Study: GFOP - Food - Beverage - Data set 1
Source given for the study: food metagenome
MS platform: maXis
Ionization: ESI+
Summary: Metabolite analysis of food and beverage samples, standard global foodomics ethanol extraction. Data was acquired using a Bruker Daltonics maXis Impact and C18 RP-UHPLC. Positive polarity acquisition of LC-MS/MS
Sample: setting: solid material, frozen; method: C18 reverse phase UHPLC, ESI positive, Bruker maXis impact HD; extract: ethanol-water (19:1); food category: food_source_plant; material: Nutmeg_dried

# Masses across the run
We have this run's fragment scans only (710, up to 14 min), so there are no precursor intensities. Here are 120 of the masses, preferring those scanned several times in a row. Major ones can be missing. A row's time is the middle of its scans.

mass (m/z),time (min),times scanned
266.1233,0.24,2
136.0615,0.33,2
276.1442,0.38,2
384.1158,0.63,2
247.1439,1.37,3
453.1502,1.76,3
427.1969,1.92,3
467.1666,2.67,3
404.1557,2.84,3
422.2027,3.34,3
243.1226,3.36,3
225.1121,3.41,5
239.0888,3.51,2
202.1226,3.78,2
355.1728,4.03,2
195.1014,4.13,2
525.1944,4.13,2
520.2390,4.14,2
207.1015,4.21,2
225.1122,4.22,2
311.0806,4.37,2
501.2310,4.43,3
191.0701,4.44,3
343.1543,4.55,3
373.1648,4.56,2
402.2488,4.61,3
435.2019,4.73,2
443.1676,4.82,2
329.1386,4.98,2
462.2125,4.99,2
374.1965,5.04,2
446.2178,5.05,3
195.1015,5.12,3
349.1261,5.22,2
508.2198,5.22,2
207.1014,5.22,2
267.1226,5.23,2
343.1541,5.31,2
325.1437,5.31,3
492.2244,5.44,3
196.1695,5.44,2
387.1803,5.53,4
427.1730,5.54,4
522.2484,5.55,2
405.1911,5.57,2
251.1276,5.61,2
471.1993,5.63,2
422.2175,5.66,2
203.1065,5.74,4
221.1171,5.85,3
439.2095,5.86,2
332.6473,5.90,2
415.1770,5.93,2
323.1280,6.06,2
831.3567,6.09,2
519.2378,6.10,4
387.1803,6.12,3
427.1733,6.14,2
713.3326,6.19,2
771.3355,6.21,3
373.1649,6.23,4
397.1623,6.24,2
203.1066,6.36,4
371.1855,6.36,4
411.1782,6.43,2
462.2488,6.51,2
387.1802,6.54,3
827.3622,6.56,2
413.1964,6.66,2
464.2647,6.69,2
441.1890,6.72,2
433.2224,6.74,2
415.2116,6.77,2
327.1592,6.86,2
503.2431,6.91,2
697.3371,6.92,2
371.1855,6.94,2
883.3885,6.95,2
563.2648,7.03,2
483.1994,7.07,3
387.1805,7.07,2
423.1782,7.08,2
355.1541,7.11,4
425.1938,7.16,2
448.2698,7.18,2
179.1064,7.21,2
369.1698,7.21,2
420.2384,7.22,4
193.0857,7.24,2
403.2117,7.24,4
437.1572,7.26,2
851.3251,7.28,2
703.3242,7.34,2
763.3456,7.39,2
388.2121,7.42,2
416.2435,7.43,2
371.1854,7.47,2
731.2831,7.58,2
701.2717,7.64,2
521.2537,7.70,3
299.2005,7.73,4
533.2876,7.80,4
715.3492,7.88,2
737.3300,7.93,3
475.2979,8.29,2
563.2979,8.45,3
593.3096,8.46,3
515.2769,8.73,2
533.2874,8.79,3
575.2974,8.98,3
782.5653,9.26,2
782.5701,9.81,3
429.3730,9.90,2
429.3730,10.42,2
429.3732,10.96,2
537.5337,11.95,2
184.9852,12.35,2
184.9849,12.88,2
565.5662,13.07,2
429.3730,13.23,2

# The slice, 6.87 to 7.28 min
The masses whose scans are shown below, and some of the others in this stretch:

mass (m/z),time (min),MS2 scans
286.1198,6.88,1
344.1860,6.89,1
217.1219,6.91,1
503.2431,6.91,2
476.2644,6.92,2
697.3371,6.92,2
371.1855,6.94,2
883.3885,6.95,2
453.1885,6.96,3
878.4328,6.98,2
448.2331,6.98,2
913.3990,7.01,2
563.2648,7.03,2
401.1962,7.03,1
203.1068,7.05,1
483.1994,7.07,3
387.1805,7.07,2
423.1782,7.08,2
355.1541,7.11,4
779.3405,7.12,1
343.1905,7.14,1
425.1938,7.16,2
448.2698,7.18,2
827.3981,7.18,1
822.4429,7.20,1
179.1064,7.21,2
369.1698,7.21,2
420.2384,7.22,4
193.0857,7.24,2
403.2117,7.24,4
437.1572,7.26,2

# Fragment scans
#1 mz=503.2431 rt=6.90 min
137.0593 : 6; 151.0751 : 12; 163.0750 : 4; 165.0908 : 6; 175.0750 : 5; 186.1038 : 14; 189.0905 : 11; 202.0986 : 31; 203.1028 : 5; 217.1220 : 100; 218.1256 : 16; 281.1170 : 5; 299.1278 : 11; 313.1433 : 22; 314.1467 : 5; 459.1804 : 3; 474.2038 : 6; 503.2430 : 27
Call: Formula candidates: C23H39N2O8S+ 0.09.

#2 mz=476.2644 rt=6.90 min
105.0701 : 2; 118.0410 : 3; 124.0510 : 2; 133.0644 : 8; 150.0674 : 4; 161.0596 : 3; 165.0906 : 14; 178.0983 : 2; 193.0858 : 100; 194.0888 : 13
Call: Likely formula C26H34O7 ([M+NH4]+, ion C26H38NO7+). Estimated probability 0.99. Likely class: Benzene and substituted derivatives.
Fragment ions:
  133.0644 = C9H9O+
  165.0906 = C10H13O2+
  193.0858 = C11H13O3+
Structure candidates for C26H34O7 [M+NH4]+, most likely first:
  C=CCc1cc(OC)c(OC(C)C(OC(=O)CCC)c2ccc(OC)c(OC)c2)c(OC)c1 (in silico) (0.22)
  something else (0.78)

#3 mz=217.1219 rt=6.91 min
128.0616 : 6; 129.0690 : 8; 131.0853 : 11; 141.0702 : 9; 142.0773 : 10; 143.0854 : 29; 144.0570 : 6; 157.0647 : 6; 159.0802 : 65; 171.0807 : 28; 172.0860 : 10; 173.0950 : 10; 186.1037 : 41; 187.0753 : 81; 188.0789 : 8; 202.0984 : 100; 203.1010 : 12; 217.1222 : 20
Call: Likely formula C14H16O2 ([M+H]+, ion C14H17O2+). Estimated probability 0.95.
Fragment ions:
  129.0690 = C10H9+ (loss of C4H8O2)
  131.0853 = C10H11+ (loss of C4H6O2)
  141.0702 = C11H9+ (loss of C3H8O2)
  143.0854 = C11H11+ (loss of C3H6O2)
  157.0647 = C11H9O+ (loss of C3H8O)
  159.0802 = C11H11O+ (loss of C3H6O)
  171.0807 = C12H11O+ (loss of C2H6O)
  173.0950 = C12H13O+ (loss of C2H4O)
  186.1037 = C13H14O+•
  187.0753 = C12H11O2+ (loss of C2H6)
  202.0984 = C13H14O2+•
  217.1222 = C14H17O2+ (precursor)

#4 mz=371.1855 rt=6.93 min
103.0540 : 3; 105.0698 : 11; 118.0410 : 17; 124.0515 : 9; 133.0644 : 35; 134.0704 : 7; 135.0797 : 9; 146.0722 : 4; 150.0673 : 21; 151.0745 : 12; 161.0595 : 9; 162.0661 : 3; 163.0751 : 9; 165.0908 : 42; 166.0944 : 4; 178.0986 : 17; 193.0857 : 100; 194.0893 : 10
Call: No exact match. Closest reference: 2-(4-Allyl-2,6-dimethoxyphenoxy)-1-(3,4,5-trimethoxyphenyl)-1-propanol, C=CCc1cc(OC)c(OC(C)C(O)c2cc(OC)c(OC)c(OC)c2)c(OC)c1 ([M+H-H2O]+ 401.1959), shifted by -30.0106 (-CH2O). Ion formula C22H27O5+.
Fragment ions:
  103.0540 = C8H7+
  105.0698 = C8H9+
  118.0410 = C8H6O+•
  133.0644 = C9H9O+
  135.0797 = C9H11O+
  150.0673 = C9H10O2+•
  151.0745 = C9H11O2+
  161.0595 = C10H9O2+
  163.0751 = C10H11O2+
  165.0908 = C10H13O2+
  178.0986 = C11H14O2+•
  193.0857 = C11H13O3+

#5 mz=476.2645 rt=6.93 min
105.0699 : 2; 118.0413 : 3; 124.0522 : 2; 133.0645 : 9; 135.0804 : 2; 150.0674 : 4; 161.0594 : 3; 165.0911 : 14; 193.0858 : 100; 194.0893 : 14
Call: Likely formula C26H34O7 ([M+NH4]+, ion C26H38NO7+). Estimated probability 0.99.
Fragment ions:
  133.0645 = C9H9O+
  165.0911 = C10H13O2+
  193.0858 = C11H13O3+
Structure candidates for C26H34O7 [M+NH4]+, most likely first:
  C=CCc1cc(OC)c(OC(C)C(OC(=O)CCC)c2ccc(OC)c(OC)c2)c(OC)c1 (in silico) (0.22)
  something else (0.78)

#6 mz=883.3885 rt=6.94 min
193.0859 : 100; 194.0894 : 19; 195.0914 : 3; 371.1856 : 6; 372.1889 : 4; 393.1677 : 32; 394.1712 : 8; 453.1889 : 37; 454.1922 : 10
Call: The ion is C48H60NaO14+. Estimated probability 0.99. Likely class: Benzene and substituted derivatives.
Fragment ions:
  193.0859 = C11H13O3+
  371.1856 = C22H27O5+

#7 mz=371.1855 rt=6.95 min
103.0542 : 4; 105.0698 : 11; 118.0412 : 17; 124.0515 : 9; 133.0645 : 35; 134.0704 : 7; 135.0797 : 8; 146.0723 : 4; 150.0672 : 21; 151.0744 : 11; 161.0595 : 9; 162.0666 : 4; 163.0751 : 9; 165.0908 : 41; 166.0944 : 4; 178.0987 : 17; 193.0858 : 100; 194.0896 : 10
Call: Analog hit: 2-(4-Allyl-2,6-dimethoxyphenoxy)-1-(3,4,5-trimethoxyphenyl)-1-propanol | C=CCc1cc(OC)c(OC(C)C(O)c2cc(OC)c(OC)c(OC)c2)c(OC)c1 | [M+H-H2O]+ | delta -30.0106 | -CH2O. That gives C22H27O5+.
Fragment ions:
  103.0542 = C8H7+
  105.0698 = C8H9+
  118.0412 = C8H6O+•
  133.0645 = C9H9O+
  135.0797 = C9H11O+
  150.0672 = C9H10O2+•
  151.0744 = C9H11O2+
  161.0595 = C10H9O2+
  163.0751 = C10H11O2+
  165.0908 = C10H13O2+
  178.0987 = C11H14O2+•
  193.0858 = C11H13O3+

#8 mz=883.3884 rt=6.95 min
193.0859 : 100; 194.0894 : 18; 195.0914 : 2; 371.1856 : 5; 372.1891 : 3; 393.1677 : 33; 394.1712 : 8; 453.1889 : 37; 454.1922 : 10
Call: The ion is C48H60NaO14+. Estimated probability 0.99.
Fragment ions:
  193.0859 = C11H13O3+
  371.1856 = C22H27O5+

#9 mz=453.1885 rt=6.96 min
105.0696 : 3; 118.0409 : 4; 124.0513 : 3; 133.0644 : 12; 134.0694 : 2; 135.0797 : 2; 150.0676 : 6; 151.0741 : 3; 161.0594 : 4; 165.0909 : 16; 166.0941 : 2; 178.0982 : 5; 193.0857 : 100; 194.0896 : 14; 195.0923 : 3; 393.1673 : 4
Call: 2-(4-Allyl-2,6-dimethoxyphenoxy)-1-(3,4-dimethoxyphenyl)propyl acetate, C24H30O7, [M+Na]+, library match (level 2). SMILES C(C)(Oc1c(OC)cc(CC=C)cc1OC)C(OC(C)=O)c1ccc(OC)c(OC)c1.
Fragment ions:
  105.0696 = C8H9+
  133.0644 = C9H9O+
  135.0797 = C9H11O+
  161.0594 = C10H9O2+
  165.0909 = C10H13O2+
  193.0857 = C11H13O3+ from *Oc1c(OC)cc(CC=C)cc1OC
  393.1673 = C22H26NaO5+ (loss of C2H4O2)

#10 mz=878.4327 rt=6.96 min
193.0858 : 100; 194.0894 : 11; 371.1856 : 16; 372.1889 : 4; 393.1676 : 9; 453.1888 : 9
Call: [2M+NH4]+ of C24H30O7; probably C=CCc1cc(OC)c(OC(C)C(OC(C)=O)c2ccc(OC)c(OC)c2)c(OC)c1 or a near isomer. Estimated probability 0.88. Likely class: Benzene and substituted derivatives. This ion alone may not settle the call.
Fragment ions:
  193.0858 = C11H13O3+
  371.1856 = C22H27O5+
  393.1676 = C24H25O5+
  453.1888 = C26H29O7+

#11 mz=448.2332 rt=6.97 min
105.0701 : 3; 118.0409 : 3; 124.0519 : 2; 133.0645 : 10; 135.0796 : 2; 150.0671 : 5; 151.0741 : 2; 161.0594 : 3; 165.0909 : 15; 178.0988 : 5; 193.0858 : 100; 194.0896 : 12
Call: Elutes with scan 10, and the two masses fit one molecule, C24H30O7, as [2M+NH4]+ there and [M+NH4]+ here. From this scan alone: Neutral formula C24H30O7 ([M+NH4]+); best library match 2-(4-Allyl-2,6-dimethoxyphenoxy)-1-(3,4-dimethoxyphenyl)propyl acetate, SMILES C=CCc1cc(OC)c(OC(C)C(OC(C)=O)c2ccc(OC)c(OC)c2)c(OC)c1.
Fragment ions:
  105.0701 = C8H9+
  133.0645 = C9H9O+
  135.0796 = C9H11O+
  161.0594 = C10H9O2+
  165.0909 = C10H13O2+
  193.0858 = C11H13O3+ from *Oc1c(OC)cc(CC=C)cc1OC

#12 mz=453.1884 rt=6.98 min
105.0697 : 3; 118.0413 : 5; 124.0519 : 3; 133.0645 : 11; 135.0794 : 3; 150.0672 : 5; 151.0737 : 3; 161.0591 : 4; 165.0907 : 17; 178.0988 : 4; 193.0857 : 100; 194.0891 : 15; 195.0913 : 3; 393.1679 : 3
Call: [M+Na]+, C24H30O7, C=CCc1cc(OC)c(OC(C)C(OC(C)=O)c2ccc(OC)c(OC)c2)c(OC)c1, 2-(4-Allyl-2,6-dimethoxyphenoxy)-1-(3,4-dimethoxyphenyl)propyl acetate [level 2].
Fragment ions:
  105.0697 = C8H9+
  133.0645 = C9H9O+
  135.0794 = C9H11O+
  151.0737 = C7H12NaO2+
  161.0591 = C10H9O2+
  165.0907 = C10H13O2+
  193.0857 = C11H13O3+ from *Oc1c(OC)cc(CC=C)cc1OC
  393.1679 = C22H26NaO5+ (loss of C2H4O2)

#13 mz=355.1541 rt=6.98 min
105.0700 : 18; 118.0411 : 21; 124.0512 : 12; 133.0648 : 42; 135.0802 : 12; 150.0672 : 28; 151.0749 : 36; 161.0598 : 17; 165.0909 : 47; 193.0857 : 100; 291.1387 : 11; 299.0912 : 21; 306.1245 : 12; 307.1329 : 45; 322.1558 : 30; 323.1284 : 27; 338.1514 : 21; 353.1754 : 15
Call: The ion is C21H23O5+. Estimated probability 0.93.
Fragment ions:
  105.0700 = C8H9+
  118.0411 = C8H6O+•
  124.0512 = C7H8O2+•
  133.0648 = C9H9O+
  135.0802 = C9H11O+
  150.0672 = C9H10O2+•
  151.0749 = C9H11O2+
  161.0598 = C10H9O2+
  165.0909 = C10H13O2+
  193.0857 = C11H13O3+
  291.1387 = C20H19O2+ (loss of CH2O2 + H2O)
  299.0912 = C17H15O5+ (loss of C4H8)
  306.1245 = C20H18O3+•
  307.1329 = C20H19O3+ (loss of CH4O2)
  323.1284 = C20H19O4+ (loss of CH4O)
  338.1514 = C21H22O4+•

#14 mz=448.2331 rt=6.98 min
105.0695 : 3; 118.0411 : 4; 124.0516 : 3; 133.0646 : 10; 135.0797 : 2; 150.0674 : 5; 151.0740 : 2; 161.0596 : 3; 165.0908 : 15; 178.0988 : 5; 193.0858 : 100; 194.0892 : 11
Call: Appears at about the same time as scan 10, and the two masses fit one molecule, C24H30O7, as [2M+NH4]+ there and [M+NH4]+ here. From this scan alone: C24H30O7, seen as [M+NH4]+. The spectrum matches 2-(4-Allyl-2,6-dimethoxyphenoxy)-1-(3,4-dimethoxyphenyl)propyl acetate, C=CCc1cc(OC)c(OC(C)C(OC(C)=O)c2ccc(OC)c(OC)c2)c(OC)c1 (MSI level 2).
Fragment ions:
  105.0695 = C8H9+
  133.0646 = C9H9O+
  135.0797 = C9H11O+
  161.0596 = C10H9O2+
  165.0908 = C10H13O2+
  193.0858 = C11H13O3+ from *Oc1c(OC)cc(CC=C)cc1OC

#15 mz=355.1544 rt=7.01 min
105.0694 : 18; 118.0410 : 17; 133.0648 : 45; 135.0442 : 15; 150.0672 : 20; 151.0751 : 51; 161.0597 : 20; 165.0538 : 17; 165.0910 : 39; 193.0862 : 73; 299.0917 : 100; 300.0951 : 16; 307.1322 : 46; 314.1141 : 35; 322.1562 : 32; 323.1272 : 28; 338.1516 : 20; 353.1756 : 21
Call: The ion is C21H23O5+. Estimated probability 0.93.
Fragment ions:
  105.0694 = C8H9+
  118.0410 = C8H6O+•
  133.0648 = C9H9O+
  135.0442 = C8H7O2+
  150.0672 = C9H10O2+•
  151.0751 = C9H11O2+
  161.0597 = C10H9O2+
  165.0538 = C9H9O3+
  165.0910 = C10H13O2+
  193.0862 = C11H13O3+
  299.0917 = C17H15O5+ (loss of C4H8)
  307.1322 = C20H19O3+ (loss of CH4O2)
  314.1141 = C18H18O5+•
  323.1272 = C20H19O4+ (loss of CH4O)
  338.1516 = C21H22O4+•

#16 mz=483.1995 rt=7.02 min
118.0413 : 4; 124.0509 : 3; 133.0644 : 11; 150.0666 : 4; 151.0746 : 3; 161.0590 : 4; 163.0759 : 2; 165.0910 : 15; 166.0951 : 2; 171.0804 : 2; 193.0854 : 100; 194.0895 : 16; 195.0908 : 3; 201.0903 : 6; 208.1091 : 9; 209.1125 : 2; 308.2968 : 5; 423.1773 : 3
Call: The ion is C25H32NaO8+. Estimated probability 0.97.
Fragment ions:
  133.0644 = C9H9O+
  165.0910 = C10H13O2+
  193.0854 = C11H13O3+
  201.0903 = C13H13O2+

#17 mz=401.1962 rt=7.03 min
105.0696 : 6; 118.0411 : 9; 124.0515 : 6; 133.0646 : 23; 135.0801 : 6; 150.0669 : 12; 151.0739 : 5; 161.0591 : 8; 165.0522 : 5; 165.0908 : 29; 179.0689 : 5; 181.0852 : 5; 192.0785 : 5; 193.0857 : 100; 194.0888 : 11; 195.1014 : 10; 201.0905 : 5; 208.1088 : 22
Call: Putatively 2-(4-Allyl-2,6-dimethoxyphenoxy)-1-(3,4,5-trimethoxyphenyl)-1-propanol (C23H30O7, [M+H-H2O]+): C=CCc1cc(OC)c(OC(C)C(O)c2cc(OC)c(OC)c(OC)c2)c(OC)c1.
Fragment ions:
  105.0696 = C8H9+
  133.0646 = C9H9O+
  135.0801 = C9H11O+
  150.0669 = C9H10O2+•
  161.0591 = C10H9O2+
  165.0908 = C10H13O2+
  193.0857 = C11H13O3+ from *Oc1c(OC)cc(CC=C)cc1OC
  195.1014 = C11H15O3+ from *Oc1c(OC)cc(CC=C)cc1OC
  208.1088 = C12H16O3+•

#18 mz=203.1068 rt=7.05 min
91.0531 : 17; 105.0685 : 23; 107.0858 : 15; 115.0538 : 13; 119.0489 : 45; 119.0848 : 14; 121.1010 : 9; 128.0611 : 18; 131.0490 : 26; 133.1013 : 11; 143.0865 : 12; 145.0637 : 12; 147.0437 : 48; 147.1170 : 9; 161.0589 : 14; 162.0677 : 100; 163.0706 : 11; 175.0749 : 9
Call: The ion is C13H15O2+. Estimated probability 1.00.
Fragment ions:
  91.0531 = C7H7+
  107.0858 = C8H11+ (loss of C5H4O2)
  115.0538 = C9H7+ (loss of C4H8O2)
  119.0489 = C8H7O+ (loss of C5H8O)
  119.0848 = C9H11+ (loss of C4H4O2)
  121.1010 = C9H13+ (loss of C4H2O2)
  128.0611 = C10H8+•
  131.0490 = C9H7O+ (loss of C4H8O)
  133.1013 = C10H13+ (loss of C3H2O2)
  145.0637 = C10H9O+ (loss of C3H6O)
  147.0437 = C9H7O2+ (loss of C4H8)
  147.1170 = C11H15+ (loss of C2O2)
  161.0589 = C10H9O2+ (loss of C3H6)
  162.0677 = C10H10O2+•
  175.0749 = C11H11O2+ (loss of C2H4)

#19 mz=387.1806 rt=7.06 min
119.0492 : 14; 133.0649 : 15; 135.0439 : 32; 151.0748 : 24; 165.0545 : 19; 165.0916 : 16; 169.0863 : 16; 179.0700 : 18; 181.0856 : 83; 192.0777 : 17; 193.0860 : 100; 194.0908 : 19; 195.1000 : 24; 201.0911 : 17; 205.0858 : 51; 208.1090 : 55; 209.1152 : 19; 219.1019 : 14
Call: The ion is C22H27O6+. Estimated probability 1.00.
Fragment ions:
  119.0492 = C8H7O+
  133.0649 = C9H9O+
  135.0439 = C8H7O2+
  151.0748 = C9H11O2+
  165.0545 = C9H9O3+
  165.0916 = C10H13O2+
  169.0863 = C9H13O3+
  179.0700 = C10H11O3+
  181.0856 = C10H13O3+
  192.0777 = C11H12O3+•
  193.0860 = C11H13O3+
  201.0911 = C13H13O2+
  205.0858 = C12H13O3+
  208.1090 = C12H16O3+•
  219.1019 = C13H15O3+

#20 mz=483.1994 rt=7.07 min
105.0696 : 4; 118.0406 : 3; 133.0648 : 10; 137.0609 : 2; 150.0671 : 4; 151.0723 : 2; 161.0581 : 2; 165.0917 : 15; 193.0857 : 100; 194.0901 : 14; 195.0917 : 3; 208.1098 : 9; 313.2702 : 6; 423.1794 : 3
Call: The ion is C25H32NaO8+. Estimated probability 0.97.
Fragment ions:
  105.0696 = C8H9+
  133.0648 = C9H9O+
  165.0917 = C10H13O2+
  193.0857 = C11H13O3+

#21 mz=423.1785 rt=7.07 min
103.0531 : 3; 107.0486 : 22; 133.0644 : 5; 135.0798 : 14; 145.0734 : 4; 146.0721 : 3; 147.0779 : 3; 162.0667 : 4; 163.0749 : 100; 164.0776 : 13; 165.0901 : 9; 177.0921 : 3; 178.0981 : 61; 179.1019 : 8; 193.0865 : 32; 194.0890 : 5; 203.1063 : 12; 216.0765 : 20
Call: The ion is C23H28NaO6+. This ion alone may not settle the call. Estimated probability 0.93.
Fragment ions:
  107.0486 = C7H7O+
  133.0644 = C9H9O+
  135.0798 = C9H11O+
  163.0749 = C10H11O2+
  165.0901 = C10H13O2+
  178.0981 = C11H14O2+•
  193.0865 = C11H13O3+
  203.1063 = C13H15O2+

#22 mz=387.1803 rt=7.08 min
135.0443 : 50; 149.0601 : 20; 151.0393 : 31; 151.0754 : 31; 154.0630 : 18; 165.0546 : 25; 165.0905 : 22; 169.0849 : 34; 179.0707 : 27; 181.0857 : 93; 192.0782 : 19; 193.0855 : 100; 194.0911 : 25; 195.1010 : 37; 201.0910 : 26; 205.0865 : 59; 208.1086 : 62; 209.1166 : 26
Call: The ion is C22H27O6+. Estimated probability 1.00.
Fragment ions:
  135.0443 = C8H7O2+
  149.0601 = C9H9O2+
  151.0393 = C8H7O3+
  151.0754 = C9H11O2+
  154.0630 = C8H10O3+•
  165.0546 = C9H9O3+
  165.0905 = C10H13O2+
  169.0849 = C9H13O3+
  179.0707 = C10H11O3+
  181.0857 = C10H13O3+
  192.0782 = C11H12O3+•
  193.0855 = C11H13O3+
  195.1010 = C11H15O3+
  201.0910 = C13H13O2+
  205.0865 = C12H13O3+
  208.1086 = C12H16O3+•
  209.1166 = C12H17O3+

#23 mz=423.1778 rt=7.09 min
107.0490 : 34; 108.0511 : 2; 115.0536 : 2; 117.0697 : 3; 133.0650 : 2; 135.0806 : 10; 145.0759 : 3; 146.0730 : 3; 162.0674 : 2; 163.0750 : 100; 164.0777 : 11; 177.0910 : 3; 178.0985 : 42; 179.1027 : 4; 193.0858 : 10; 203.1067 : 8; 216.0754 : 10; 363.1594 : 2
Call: The ion is C23H28NaO6+. This ion alone may not settle the call. Estimated probability 0.97.
Fragment ions:
  107.0490 = C7H7O+
  135.0806 = C9H11O+
  163.0750 = C10H11O2+
  178.0985 = C11H14O2+•
  193.0858 = C11H13O3+
  203.1067 = C13H15O2+

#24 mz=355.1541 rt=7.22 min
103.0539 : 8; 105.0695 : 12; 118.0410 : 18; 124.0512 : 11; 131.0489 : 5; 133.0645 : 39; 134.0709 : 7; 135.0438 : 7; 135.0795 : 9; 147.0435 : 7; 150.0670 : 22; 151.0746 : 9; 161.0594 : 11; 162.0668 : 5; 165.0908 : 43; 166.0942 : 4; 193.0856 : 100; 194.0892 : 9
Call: The ion is C21H23O5+. Estimated probability 1.00.
Fragment ions:
  103.0539 = C8H7+
  105.0695 = C8H9+
  118.0410 = C8H6O+•
  124.0512 = C7H8O2+•
  131.0489 = C9H7O+
  133.0645 = C9H9O+
  135.0438 = C8H7O2+
  135.0795 = C9H11O+
  147.0435 = C9H7O2+
  150.0670 = C9H10O2+•
  151.0746 = C9H11O2+
  161.0594 = C10H9O2+
  165.0908 = C10H13O2+
  193.0856 = C11H13O3+
Structure candidates for C21H24O6 [M+H-H2O]+, most likely first:
  C=CCc1cc(OC)c(OC(C)C(O)c2ccc3c(c2)OCO3)c(OC)c1 (0.39)
  something else (0.61)

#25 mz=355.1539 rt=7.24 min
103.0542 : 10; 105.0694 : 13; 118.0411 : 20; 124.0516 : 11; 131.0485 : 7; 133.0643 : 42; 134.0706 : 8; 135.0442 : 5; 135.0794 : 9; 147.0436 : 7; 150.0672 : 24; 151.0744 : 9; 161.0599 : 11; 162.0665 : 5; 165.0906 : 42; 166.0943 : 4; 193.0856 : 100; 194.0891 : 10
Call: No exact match. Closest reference: 4-[2-(2,6-dimethoxy-4-prop-2-enylphenoxy)-1-hydroxypropyl]-2-methoxyphenol, C=CCc1cc(OC)c(OC(C)C(O)c2ccc(O)c(OC)c2)c(OC)c1 ([M+H-H2O]+ 357.1697), shifted by -2.0157 (-H2). That gives C21H23O5+. The scaffold is a hypothesis.
Fragment ions:
  103.0542 = C8H7+
  105.0694 = C8H9+
  118.0411 = C8H6O+•
  124.0516 = C7H8O2+•
  131.0485 = C9H7O+
  133.0643 = C9H9O+
  135.0442 = C8H7O2+
  135.0794 = C9H11O+
  147.0436 = C9H7O2+
  150.0672 = C9H10O2+•
  151.0744 = C9H11O2+
  161.0599 = C10H9O2+
  165.0906 = C10H13O2+
  193.0856 = C11H13O3+

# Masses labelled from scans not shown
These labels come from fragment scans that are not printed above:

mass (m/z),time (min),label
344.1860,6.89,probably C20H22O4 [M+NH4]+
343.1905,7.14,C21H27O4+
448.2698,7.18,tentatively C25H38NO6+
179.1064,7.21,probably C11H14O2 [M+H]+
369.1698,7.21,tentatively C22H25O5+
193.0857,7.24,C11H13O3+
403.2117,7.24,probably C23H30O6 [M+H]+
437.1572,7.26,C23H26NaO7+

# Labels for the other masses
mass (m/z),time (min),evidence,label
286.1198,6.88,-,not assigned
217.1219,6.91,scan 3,probably C14H16O2 [M+H]+
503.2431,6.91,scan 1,not assigned
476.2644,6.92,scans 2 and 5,probably C26H34O7 [M+NH4]+
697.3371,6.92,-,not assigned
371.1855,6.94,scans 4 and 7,C22H27O5+
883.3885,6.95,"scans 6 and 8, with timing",probably [2M+Na]+ of the molecule that gives 448.2331 (C24H30O7)
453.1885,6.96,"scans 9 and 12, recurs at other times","putatively 2-(4-Allyl-2,6-dimethoxyphenoxy)-1-(3,4-dimethoxyphenyl)propyl acetate, C24H30O7 [M+Na]+ (perhaps background, or a peak's tail)"
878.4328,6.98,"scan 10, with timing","likely C=CCc1cc(OC)c(OC(C)C(OC(C)=O)c2ccc(OC)c(OC)c2)c(OC)c1 or an isomer, C24H30O7 [2M+NH4]+, though it may just be [2M+NH4]+ of the molecule that gives 448.2331 (C24H30O7)"
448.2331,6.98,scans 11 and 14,"putatively 2-(4-Allyl-2,6-dimethoxyphenoxy)-1-(3,4-dimethoxyphenyl)propyl acetate, C24H30O7 [M+NH4]+"
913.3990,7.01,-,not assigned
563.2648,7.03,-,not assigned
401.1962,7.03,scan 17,"putatively 2-(4-Allyl-2,6-dimethoxyphenoxy)-1-(3,4,5-trimethoxyphenyl)-1-propanol, C23H30O7 [M+H-H2O]+"
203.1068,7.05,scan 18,C13H15O2+
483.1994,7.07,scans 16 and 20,C25H32NaO8+
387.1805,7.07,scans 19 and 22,C22H27O6+
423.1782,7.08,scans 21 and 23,probably C23H28NaO6+
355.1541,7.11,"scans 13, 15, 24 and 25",C21H23O5+
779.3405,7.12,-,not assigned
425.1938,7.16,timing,probably [M+Na]+ of the molecule that gives 403.2117 (C23H30O6)
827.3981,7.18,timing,probably [2M+Na]+ of the molecule that gives 403.2117 (C23H30O6)
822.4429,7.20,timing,probably [2M+NH4]+ of the molecule that gives 403.2117 (C23H30O6)
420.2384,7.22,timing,probably [M+NH4]+ of the molecule that gives 403.2117 (C23H30O6)

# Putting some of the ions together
- At 6.98 min, 2 masses probably come from one molecule, putatively 2-(4-Allyl-2,6-dimethoxyphenoxy)-1-(3,4-dimethoxyphenyl)propyl acetate (C24H30O7): 448.2331 [M+NH4]+ and 883.3885 [2M+Na]+.
- At 7.24 min, 5 masses probably come from one molecule, C23H30O6: 403.2117 [M+H]+, 425.1938 [M+Na]+, 420.2384 [M+NH4]+, 827.3981 [2M+Na]+ and 822.4429 [2M+NH4]+.